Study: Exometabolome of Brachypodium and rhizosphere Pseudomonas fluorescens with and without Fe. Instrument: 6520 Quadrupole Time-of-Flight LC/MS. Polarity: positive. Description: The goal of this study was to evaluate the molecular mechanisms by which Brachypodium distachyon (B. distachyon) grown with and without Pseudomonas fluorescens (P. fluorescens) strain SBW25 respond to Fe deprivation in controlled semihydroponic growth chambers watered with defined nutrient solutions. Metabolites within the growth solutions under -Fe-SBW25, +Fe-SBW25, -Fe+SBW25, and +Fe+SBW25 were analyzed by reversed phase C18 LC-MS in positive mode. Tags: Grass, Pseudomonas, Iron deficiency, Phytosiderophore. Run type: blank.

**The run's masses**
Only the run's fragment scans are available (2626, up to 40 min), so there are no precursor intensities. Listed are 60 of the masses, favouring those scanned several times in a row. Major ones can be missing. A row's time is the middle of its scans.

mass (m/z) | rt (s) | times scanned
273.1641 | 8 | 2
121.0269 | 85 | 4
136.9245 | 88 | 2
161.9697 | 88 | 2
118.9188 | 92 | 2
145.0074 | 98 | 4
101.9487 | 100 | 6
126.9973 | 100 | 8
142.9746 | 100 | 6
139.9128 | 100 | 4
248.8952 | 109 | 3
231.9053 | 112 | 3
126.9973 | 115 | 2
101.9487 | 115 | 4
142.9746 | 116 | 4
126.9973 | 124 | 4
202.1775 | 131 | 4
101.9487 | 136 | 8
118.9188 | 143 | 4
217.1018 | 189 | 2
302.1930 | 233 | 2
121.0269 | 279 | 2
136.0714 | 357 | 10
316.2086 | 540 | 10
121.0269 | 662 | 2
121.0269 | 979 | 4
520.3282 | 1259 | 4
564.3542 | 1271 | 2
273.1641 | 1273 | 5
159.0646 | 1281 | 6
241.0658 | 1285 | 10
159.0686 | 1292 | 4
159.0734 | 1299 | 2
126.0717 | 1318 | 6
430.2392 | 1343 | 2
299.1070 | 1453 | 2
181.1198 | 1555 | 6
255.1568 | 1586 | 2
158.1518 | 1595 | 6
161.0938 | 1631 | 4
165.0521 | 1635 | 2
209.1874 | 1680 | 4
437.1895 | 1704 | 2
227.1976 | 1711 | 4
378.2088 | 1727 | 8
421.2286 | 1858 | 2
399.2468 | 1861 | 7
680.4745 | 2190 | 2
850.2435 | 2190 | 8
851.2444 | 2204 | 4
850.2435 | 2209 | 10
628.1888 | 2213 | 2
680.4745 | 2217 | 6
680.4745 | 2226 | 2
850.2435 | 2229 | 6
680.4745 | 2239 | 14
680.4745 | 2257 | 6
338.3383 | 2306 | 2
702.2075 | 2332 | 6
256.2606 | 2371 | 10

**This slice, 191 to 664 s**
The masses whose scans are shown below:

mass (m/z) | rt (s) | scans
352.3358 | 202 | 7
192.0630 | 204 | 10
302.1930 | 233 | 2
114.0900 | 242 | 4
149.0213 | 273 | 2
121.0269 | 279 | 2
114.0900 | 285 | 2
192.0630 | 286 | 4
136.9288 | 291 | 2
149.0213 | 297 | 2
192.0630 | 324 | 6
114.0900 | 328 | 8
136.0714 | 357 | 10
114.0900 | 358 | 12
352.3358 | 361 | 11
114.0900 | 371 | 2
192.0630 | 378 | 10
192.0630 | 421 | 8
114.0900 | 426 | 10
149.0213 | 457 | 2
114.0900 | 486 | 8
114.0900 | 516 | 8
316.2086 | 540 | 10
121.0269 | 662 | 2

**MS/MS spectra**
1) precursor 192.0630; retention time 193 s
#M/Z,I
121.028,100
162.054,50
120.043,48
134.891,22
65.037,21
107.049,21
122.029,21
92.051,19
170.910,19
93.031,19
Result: Likely formula C10H9NO3 ([M+H]+, ion C10H10NO3+). A better scan would help confirm this. Confidence 0.72.
Peaks: 162.054 = C9H8NO2+ (CH2O lost); 121.028 = C7H5O2+ (C3H5NO lost); 120.043 = C7H6NO+ (C3H4O2 lost); 65.037 = C5H5+

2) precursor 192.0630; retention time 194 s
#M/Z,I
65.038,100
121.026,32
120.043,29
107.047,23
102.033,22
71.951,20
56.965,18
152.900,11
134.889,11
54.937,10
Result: Likely formula C10H9NO3 ([M+H]+, ion C10H10NO3+). A better scan would help confirm this. Confidence 0.74.
Peaks: 121.026 = C7H5O2+ (C3H5NO lost); 120.043 = C7H6NO+ (C3H4O2 lost); 102.033 = C7H4N+ (C3H6O3 lost); 65.038 = C5H5+

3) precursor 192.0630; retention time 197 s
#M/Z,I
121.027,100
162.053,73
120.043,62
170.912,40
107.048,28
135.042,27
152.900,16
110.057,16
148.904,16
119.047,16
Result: Likely formula C10H9NO3 ([M+H]+, ion C10H10NO3+). A better scan would help confirm this. Confidence 0.73.
Peaks: 162.053 = C9H8NO2+ (CH2O lost); 135.042 = C8H7O2+ (C2H3NO lost); 121.027 = C7H5O2+ (C3H5NO lost); 120.043 = C7H6NO+ (C3H4O2 lost); 107.048 = C7H7O+ (C3H3NO2 lost)

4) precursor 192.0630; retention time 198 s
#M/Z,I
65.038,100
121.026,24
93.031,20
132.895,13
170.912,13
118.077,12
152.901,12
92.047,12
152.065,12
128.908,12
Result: Best ion formula, uncertain: C10H10NO3+. A better scan would help confirm this.

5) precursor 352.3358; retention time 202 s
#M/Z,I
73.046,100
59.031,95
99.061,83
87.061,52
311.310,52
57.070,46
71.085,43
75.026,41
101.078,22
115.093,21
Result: Low-mass fragments fit 71.085 C5H11+, 57.070 C4H9+.

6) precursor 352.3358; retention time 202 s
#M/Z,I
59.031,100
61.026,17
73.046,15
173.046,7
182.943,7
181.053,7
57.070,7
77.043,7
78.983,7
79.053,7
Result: Low-mass fragments fit 79.053 C6H7+, 57.070 C4H9+.

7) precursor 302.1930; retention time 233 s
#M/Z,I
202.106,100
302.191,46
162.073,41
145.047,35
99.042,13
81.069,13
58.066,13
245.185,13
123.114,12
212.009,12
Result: Likely formula C15H27NO5 ([M+H]+, ion C15H28NO5+). Confidence 0.81.
Possible structures for C15H27NO5 [M+H]+ (probability): CC1(C)CC(O)CC(C)(C)N1CCOC(=O)CCOC=O, p=29%; CC1(C)CC(O)CC(C)(C)N1CCOC(=O)CCC(=O)O, p=23%; other, p=48%
Peaks: 302.191 = C15H28NO5+ (precursor); 202.106 = C9H16NO4+; 145.047 = C6H9O4+; 81.069 = C6H9+

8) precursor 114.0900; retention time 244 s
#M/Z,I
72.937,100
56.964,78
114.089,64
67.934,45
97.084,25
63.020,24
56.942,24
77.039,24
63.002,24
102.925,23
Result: Best ion formula, uncertain: C6H12NO+. Some main peaks are unassigned, so the spectrum may be mixed.

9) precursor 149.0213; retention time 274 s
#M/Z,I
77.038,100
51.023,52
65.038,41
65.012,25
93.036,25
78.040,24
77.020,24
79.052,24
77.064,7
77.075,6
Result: Best ion formula, uncertain: C8H5O3+. A better scan would help confirm this. Confidence 0.76.
Peaks: 77.038 = C6H5+ (C2O3 lost); 65.038 = C5H5+ (C3O3 lost); 51.023 = C4H3+ (C4H2O3 lost)

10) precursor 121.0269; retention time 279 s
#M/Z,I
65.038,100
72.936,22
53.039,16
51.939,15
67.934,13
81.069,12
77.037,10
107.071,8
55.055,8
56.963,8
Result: Likely formula C7H4O2 ([M+H]+, ion C7H5O2+). A better scan would help confirm this. Confidence 0.73.
Peaks: 77.037 = C6H5+ (CO2 lost); 65.038 = C5H5+ (C2O2 lost)

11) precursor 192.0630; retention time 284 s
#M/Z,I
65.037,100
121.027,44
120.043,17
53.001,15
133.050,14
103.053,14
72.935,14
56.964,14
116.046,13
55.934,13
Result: Best ion formula, uncertain: C10H10NO3+. A better scan would help confirm this. Some main peaks are unassigned, so the spectrum may be mixed.

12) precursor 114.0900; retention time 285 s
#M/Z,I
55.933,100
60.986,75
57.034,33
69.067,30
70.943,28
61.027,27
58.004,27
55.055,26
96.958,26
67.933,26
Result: Best ion formula, uncertain: C6H12NO+. A better scan would help confirm this. Some main peaks are unassigned, so the spectrum may be mixed.

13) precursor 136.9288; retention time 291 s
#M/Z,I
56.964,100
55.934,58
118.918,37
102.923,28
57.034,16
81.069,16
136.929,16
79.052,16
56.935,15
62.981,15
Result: Likely inorganic or metal-containing ion. Confidence 0.80.

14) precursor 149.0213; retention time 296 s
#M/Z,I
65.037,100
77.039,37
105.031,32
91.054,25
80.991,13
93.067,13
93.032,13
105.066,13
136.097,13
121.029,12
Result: Best ion formula, uncertain: C8H5O3+. Confidence 0.68.
Peaks: 93.032 = C6H5O+ (C2O2 lost); 77.039 = C6H5+ (C2O3 lost); 65.037 = C5H5+ (C3O3 lost)

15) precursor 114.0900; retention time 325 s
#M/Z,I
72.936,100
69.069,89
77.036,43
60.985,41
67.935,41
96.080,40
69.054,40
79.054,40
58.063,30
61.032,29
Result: Likely formula C6H11NO ([M+H]+, ion C6H12NO+). Some main peaks are unassigned, so the spectrum may be mixed.

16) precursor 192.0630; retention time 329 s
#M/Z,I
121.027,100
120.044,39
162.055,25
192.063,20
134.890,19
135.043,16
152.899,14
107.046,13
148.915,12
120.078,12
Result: Best ion formula, uncertain: C10H10NO3+. Confidence 0.52.
Peaks: 192.063 = C10H10NO3+ (precursor); 162.055 = C9H8NO2+ (CH2O lost); 135.043 = C8H7O2+ (C2H3NO lost); 121.027 = C7H5O2+ (C3H5NO lost); 120.044 = C7H6NO+ (C3H4O2 lost)

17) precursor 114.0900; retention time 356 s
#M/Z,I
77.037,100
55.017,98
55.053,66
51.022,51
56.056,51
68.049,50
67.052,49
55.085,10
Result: Likely formula C6H11NO ([M+H]+, ion C6H12NO+). Confidence 0.86.
Possible structures for C6H11NO [M+H]+ (probability): Caprolactam, OC1=NCCCCC1, p=24%; other, p=76%
Peaks: 68.049 = C4H6N+ (C2H6O lost); 55.053 = C4H7+ (C2H5NO lost); 55.017 = C3H3O+ (C3H9N lost); 51.022 = C4H3+

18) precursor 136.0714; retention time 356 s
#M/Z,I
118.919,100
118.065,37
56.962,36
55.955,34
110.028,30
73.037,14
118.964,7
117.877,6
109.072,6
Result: Best ion formula, uncertain: C6H11NNaO+. Another ion of the same compound would help confirm this. Some main peaks are unassigned, so the spectrum may be mixed.

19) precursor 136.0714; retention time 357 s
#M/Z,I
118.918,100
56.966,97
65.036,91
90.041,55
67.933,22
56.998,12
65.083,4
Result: Best ion formula, uncertain: C6H11NNaO+. Another ion of the same compound would help confirm this. Some main peaks are unassigned, so the spectrum may be mixed.

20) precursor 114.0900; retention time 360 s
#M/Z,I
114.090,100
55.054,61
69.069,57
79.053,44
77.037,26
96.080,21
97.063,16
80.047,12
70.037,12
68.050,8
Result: [M+H]+ of C6H11NO; best candidate, uncertain: Caprolactam, OC1=NCCCCC1. Confidence 0.69.
Possible structures for C6H11NO [M+H]+ (probability): Caprolactam, OC1=NCCCCC1, p=69%; Cyclohexanone oxime, ON=C1CCCCC1, p=7%; other, p=24%
Peaks: 114.090 = C6H12NO+ (precursor); 96.080 = C6H10N+ (H2O lost); 79.053 = C6H7+ (H2O + NH3 lost); 69.069 = C5H9+ (CH3NO lost); 68.050 = C4H6N+ (C2H6O lost); 55.054 = C4H7+ (C2H5NO lost)

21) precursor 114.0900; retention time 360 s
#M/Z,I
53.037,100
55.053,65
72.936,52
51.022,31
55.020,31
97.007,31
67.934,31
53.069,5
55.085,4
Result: Best ion formula, uncertain: C6H12NO+. Confidence 0.89.
Peaks: 55.053 = C4H7+ (C2H5NO lost); 53.037 = C4H5+ (C2H7NO lost); 51.022 = C4H3+

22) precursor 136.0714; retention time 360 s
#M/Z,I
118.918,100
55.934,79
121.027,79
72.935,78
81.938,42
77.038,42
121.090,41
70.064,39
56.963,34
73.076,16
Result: Best ion formula, uncertain: C6H11NNaO+. Another ion of the same compound would help confirm this. Some main peaks are unassigned, so the spectrum may be mixed.

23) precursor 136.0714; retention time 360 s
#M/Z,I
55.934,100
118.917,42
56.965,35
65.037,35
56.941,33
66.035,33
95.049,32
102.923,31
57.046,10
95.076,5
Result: Best ion formula, uncertain: C6H11NNaO+. Another ion of the same compound would help confirm this. Some main peaks are unassigned, so the spectrum may be mixed.

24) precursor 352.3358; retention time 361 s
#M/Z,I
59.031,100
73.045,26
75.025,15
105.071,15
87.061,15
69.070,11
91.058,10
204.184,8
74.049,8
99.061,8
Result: Low-mass fragments fit 69.070 C5H9+.

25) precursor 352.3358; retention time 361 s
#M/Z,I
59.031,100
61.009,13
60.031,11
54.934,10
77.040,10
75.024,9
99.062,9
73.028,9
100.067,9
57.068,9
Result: Low-mass fragments fit 73.028 C3H5O2+, 57.068 C4H9+.

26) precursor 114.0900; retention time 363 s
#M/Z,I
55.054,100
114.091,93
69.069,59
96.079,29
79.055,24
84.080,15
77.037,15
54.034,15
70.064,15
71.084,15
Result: [M+H]+ of C6H11NO; best candidate, uncertain: Caprolactam, OC1=NCCCCC1. Confidence 0.66.
Possible structures for C6H11NO [M+H]+ (probability): Caprolactam, OC1=NCCCCC1, p=66%; Cyclohexanone oxime, ON=C1CCCCC1, p=7%; other, p=27%
Peaks: 114.091 = C6H12NO+ (precursor); 84.080 = C5H10N+ (CH2O lost); 70.064 = C4H8N+ (C2H4O lost); 69.069 = C5H9+ (CH3NO lost); 55.054 = C4H7+ (C2H5NO lost); 54.034 = C3H4N+ (C3H8O lost)

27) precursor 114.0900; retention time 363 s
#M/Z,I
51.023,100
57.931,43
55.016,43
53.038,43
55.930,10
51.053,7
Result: Best ion formula, uncertain: C6H12NO+. A better scan would help confirm this. Confidence 0.88.
Peaks: 55.016 = C3H3O+ (C3H9N lost); 53.038 = C4H5+ (C2H7NO lost); 51.023 = C4H3+

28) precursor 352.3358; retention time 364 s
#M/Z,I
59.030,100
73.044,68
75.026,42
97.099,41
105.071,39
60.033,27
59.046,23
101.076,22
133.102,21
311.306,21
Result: Low-mass fragments fit 97.099 C7H13+.

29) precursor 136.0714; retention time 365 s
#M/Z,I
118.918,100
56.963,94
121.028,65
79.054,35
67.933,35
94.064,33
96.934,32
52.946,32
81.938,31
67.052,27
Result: Best ion formula, uncertain: C6H11NNaO+. Another ion of the same compound would help confirm this. Some main peaks are unassigned, so the spectrum may be mixed.

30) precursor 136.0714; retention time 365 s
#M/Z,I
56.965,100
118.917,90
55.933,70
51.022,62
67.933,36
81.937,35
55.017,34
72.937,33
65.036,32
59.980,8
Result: Low-mass fragments fit 55.017 C3H3O+.

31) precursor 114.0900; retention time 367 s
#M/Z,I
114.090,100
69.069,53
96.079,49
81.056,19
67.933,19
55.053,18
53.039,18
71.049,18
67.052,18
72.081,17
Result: Likely formula C6H11NO ([M+H]+, ion C6H12NO+). Confidence 0.81.
Possible structures for C6H11NO [M+H]+ (probability): Caprolactam, OC1=NCCCCC1, p=11%; 5-amino-3-methylcyclopent-2-en-1-ol, CC1=CC(O)C(N)C1, p=4%; 2-azabicyclo[3.2.0]heptan-5-ol, OC12CCNC1CC2, p=3%; other, p=82%
Peaks: 114.090 = C6H12NO+ (precursor); 96.079 = C6H10N+ (H2O lost); 72.081 = C4H10N+ (C2H2O lost); 71.049 = C4H7O+ (C2H5N lost); 69.069 = C5H9+ (CH3NO lost); 55.053 = C4H7+ (C2H5NO lost); 53.039 = C4H5+ (C2H7NO lost)

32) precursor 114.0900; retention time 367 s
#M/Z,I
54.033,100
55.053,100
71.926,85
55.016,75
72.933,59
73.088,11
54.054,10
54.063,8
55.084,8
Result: Likely formula C6H11NO ([M+H]+, ion C6H12NO+). Some main peaks are unassigned, so the spectrum may be mixed.

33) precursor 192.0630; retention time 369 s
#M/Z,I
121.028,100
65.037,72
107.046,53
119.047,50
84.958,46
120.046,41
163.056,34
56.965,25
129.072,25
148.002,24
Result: Best ion formula, uncertain: C10H10NO3+. A better scan would help confirm this. Some main peaks are unassigned, so the spectrum may be mixed.

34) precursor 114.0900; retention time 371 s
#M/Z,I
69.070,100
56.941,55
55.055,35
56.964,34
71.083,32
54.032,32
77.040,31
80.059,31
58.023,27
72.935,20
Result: Likely formula C6H11NO ([M+H]+, ion C6H12NO+). Some main peaks are unassigned, so the spectrum may be mixed.

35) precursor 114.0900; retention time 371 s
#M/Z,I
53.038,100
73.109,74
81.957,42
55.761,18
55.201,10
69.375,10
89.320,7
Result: Ion formula C6H12NO+; adduct and structure open. Some main peaks are unassigned, so the spectrum may be mixed.

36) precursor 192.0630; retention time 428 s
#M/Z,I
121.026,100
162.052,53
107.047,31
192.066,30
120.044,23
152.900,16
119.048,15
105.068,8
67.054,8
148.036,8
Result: Best ion formula, uncertain: C10H10NO3+. Confidence 0.59.
Peaks: 192.066 = C10H10NO3+ (precursor); 121.026 = C7H5O2+ (C3H5NO lost); 120.044 = C7H6NO+ (C3H4O2 lost); 119.048 = C8H7O+ (C2H3NO2 lost); 105.068 = C8H9+ (C2HNO3 lost); 67.054 = C5H7+

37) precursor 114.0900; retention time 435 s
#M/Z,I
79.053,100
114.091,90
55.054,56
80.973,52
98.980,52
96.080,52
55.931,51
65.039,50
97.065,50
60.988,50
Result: Likely formula C6H11NO ([M+H]+, ion C6H12NO+). Confidence 0.80.
Possible structures for C6H11NO [M+H]+ (probability): Cyclohexanone oxime, ON=C1CCCCC1, p=30%; other, p=70%
Peaks: 114.091 = C6H12NO+ (precursor); 97.065 = C6H9O+ (NH3 lost); 96.080 = C6H10N+ (H2O lost); 79.053 = C6H7+ (H2O + NH3 lost); 65.039 = C5H5+; 55.054 = C4H7+ (C2H5NO lost)

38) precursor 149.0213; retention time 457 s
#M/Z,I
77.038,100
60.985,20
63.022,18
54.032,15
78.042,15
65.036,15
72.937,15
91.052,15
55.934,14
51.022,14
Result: Best ion formula, uncertain: C8H5O3+. A better scan would help confirm this. Some main peaks are unassigned, so the spectrum may be mixed.

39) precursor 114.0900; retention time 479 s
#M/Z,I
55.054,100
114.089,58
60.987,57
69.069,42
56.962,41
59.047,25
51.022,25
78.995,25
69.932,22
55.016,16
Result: Best ion formula, uncertain: C6H12NO+.

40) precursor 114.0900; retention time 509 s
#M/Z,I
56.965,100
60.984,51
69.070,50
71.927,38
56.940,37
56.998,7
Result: Best ion formula, uncertain: C6H12NO+. Some main peaks are unassigned, so the spectrum may be mixed.

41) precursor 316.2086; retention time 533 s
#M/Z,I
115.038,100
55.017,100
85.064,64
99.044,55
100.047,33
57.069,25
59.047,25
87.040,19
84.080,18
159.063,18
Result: Likely formula C16H29NO5 ([M+H]+, ion C16H30NO5+). Confidence 0.83.
Possible structures for C16H29NO5 [M+H]+ (probability): COC(=O)CCC(=O)OCCN1C(C)(C)CC(O)CC1(C)C, p=42%; COC(=O)CCC(=O)OCCN1C(C)(C)CCC(O)C1(C)C, p=9%; C=C(CC(=O)OC)OOCCN1C(C)(C)CC(O)CC1(C)C, p=4%; other, p=45%
Peaks: 115.038 = C5H7O3+; 85.064 = C5H9O+; 84.080 = C5H10N+; 57.069 = C4H9+; 55.017 = C3H3O+

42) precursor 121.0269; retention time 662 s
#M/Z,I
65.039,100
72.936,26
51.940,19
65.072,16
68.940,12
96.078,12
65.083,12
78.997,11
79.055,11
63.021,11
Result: Best ion formula, uncertain: C7H5O2+. Some main peaks are unassigned, so the spectrum may be mixed.

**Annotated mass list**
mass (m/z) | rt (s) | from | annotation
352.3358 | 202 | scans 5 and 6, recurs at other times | unknown (perhaps background, or a peak's tail)
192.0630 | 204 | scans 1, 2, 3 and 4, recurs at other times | probably C10H9NO3 [M+H]+ (perhaps background, or a peak's tail)
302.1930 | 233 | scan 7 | probably C15H27NO5 [M+H]+
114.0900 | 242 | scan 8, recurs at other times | tentatively C6H12NO+ (the spectrum may be mixed) (perhaps background, or a peak's tail)
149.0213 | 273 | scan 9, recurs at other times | tentatively C8H5O3+ (perhaps background, or a peak's tail)
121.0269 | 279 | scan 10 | probably C7H4O2 [M+H]+
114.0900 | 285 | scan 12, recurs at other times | tentatively C6H12NO+ (the spectrum may be mixed) (perhaps background, or a peak's tail)
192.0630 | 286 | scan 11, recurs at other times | tentatively C10H10NO3+ (the spectrum may be mixed) (perhaps background, or a peak's tail)
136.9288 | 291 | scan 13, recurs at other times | probably an inorganic or metal-containing ion (perhaps background, or a peak's tail)
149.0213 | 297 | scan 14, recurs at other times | tentatively C8H5O3+ (perhaps background, or a peak's tail)
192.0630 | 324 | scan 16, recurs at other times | tentatively C10H10NO3+ (perhaps background, or a peak's tail)
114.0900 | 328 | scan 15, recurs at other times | probably C6H11NO [M+H]+ (the spectrum may be mixed) (perhaps background, or a peak's tail)
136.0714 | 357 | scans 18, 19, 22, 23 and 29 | tentatively C6H11NNaO+ (the spectrum may be mixed)
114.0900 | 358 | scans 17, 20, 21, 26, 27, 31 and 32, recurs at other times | tentatively Caprolactam, C6H11NO [M+H]+, usually a lab contaminant (perhaps background, or a peak's tail)
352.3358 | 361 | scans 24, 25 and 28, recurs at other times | unknown (perhaps background, or a peak's tail)
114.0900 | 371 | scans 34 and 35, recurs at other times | probably C6H11NO [M+H]+ (the spectrum may be mixed) (perhaps background, or a peak's tail)
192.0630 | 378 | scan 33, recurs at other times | tentatively C10H10NO3+ (the spectrum may be mixed) (perhaps background, or a peak's tail)
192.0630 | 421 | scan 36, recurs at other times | tentatively C10H10NO3+ (perhaps background, or a peak's tail)
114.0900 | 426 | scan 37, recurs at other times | probably C6H11NO [M+H]+ (perhaps background, or a peak's tail)
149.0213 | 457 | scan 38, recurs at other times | tentatively C8H5O3+ (the spectrum may be mixed) (perhaps background, or a peak's tail)
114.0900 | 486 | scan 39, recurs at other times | tentatively C6H12NO+ (perhaps background, or a peak's tail)
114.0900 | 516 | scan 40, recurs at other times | tentatively C6H12NO+ (the spectrum may be mixed) (perhaps background, or a peak's tail)
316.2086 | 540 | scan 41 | probably C16H29NO5 [M+H]+
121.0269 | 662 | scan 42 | tentatively C7H5O2+ (the spectrum may be mixed)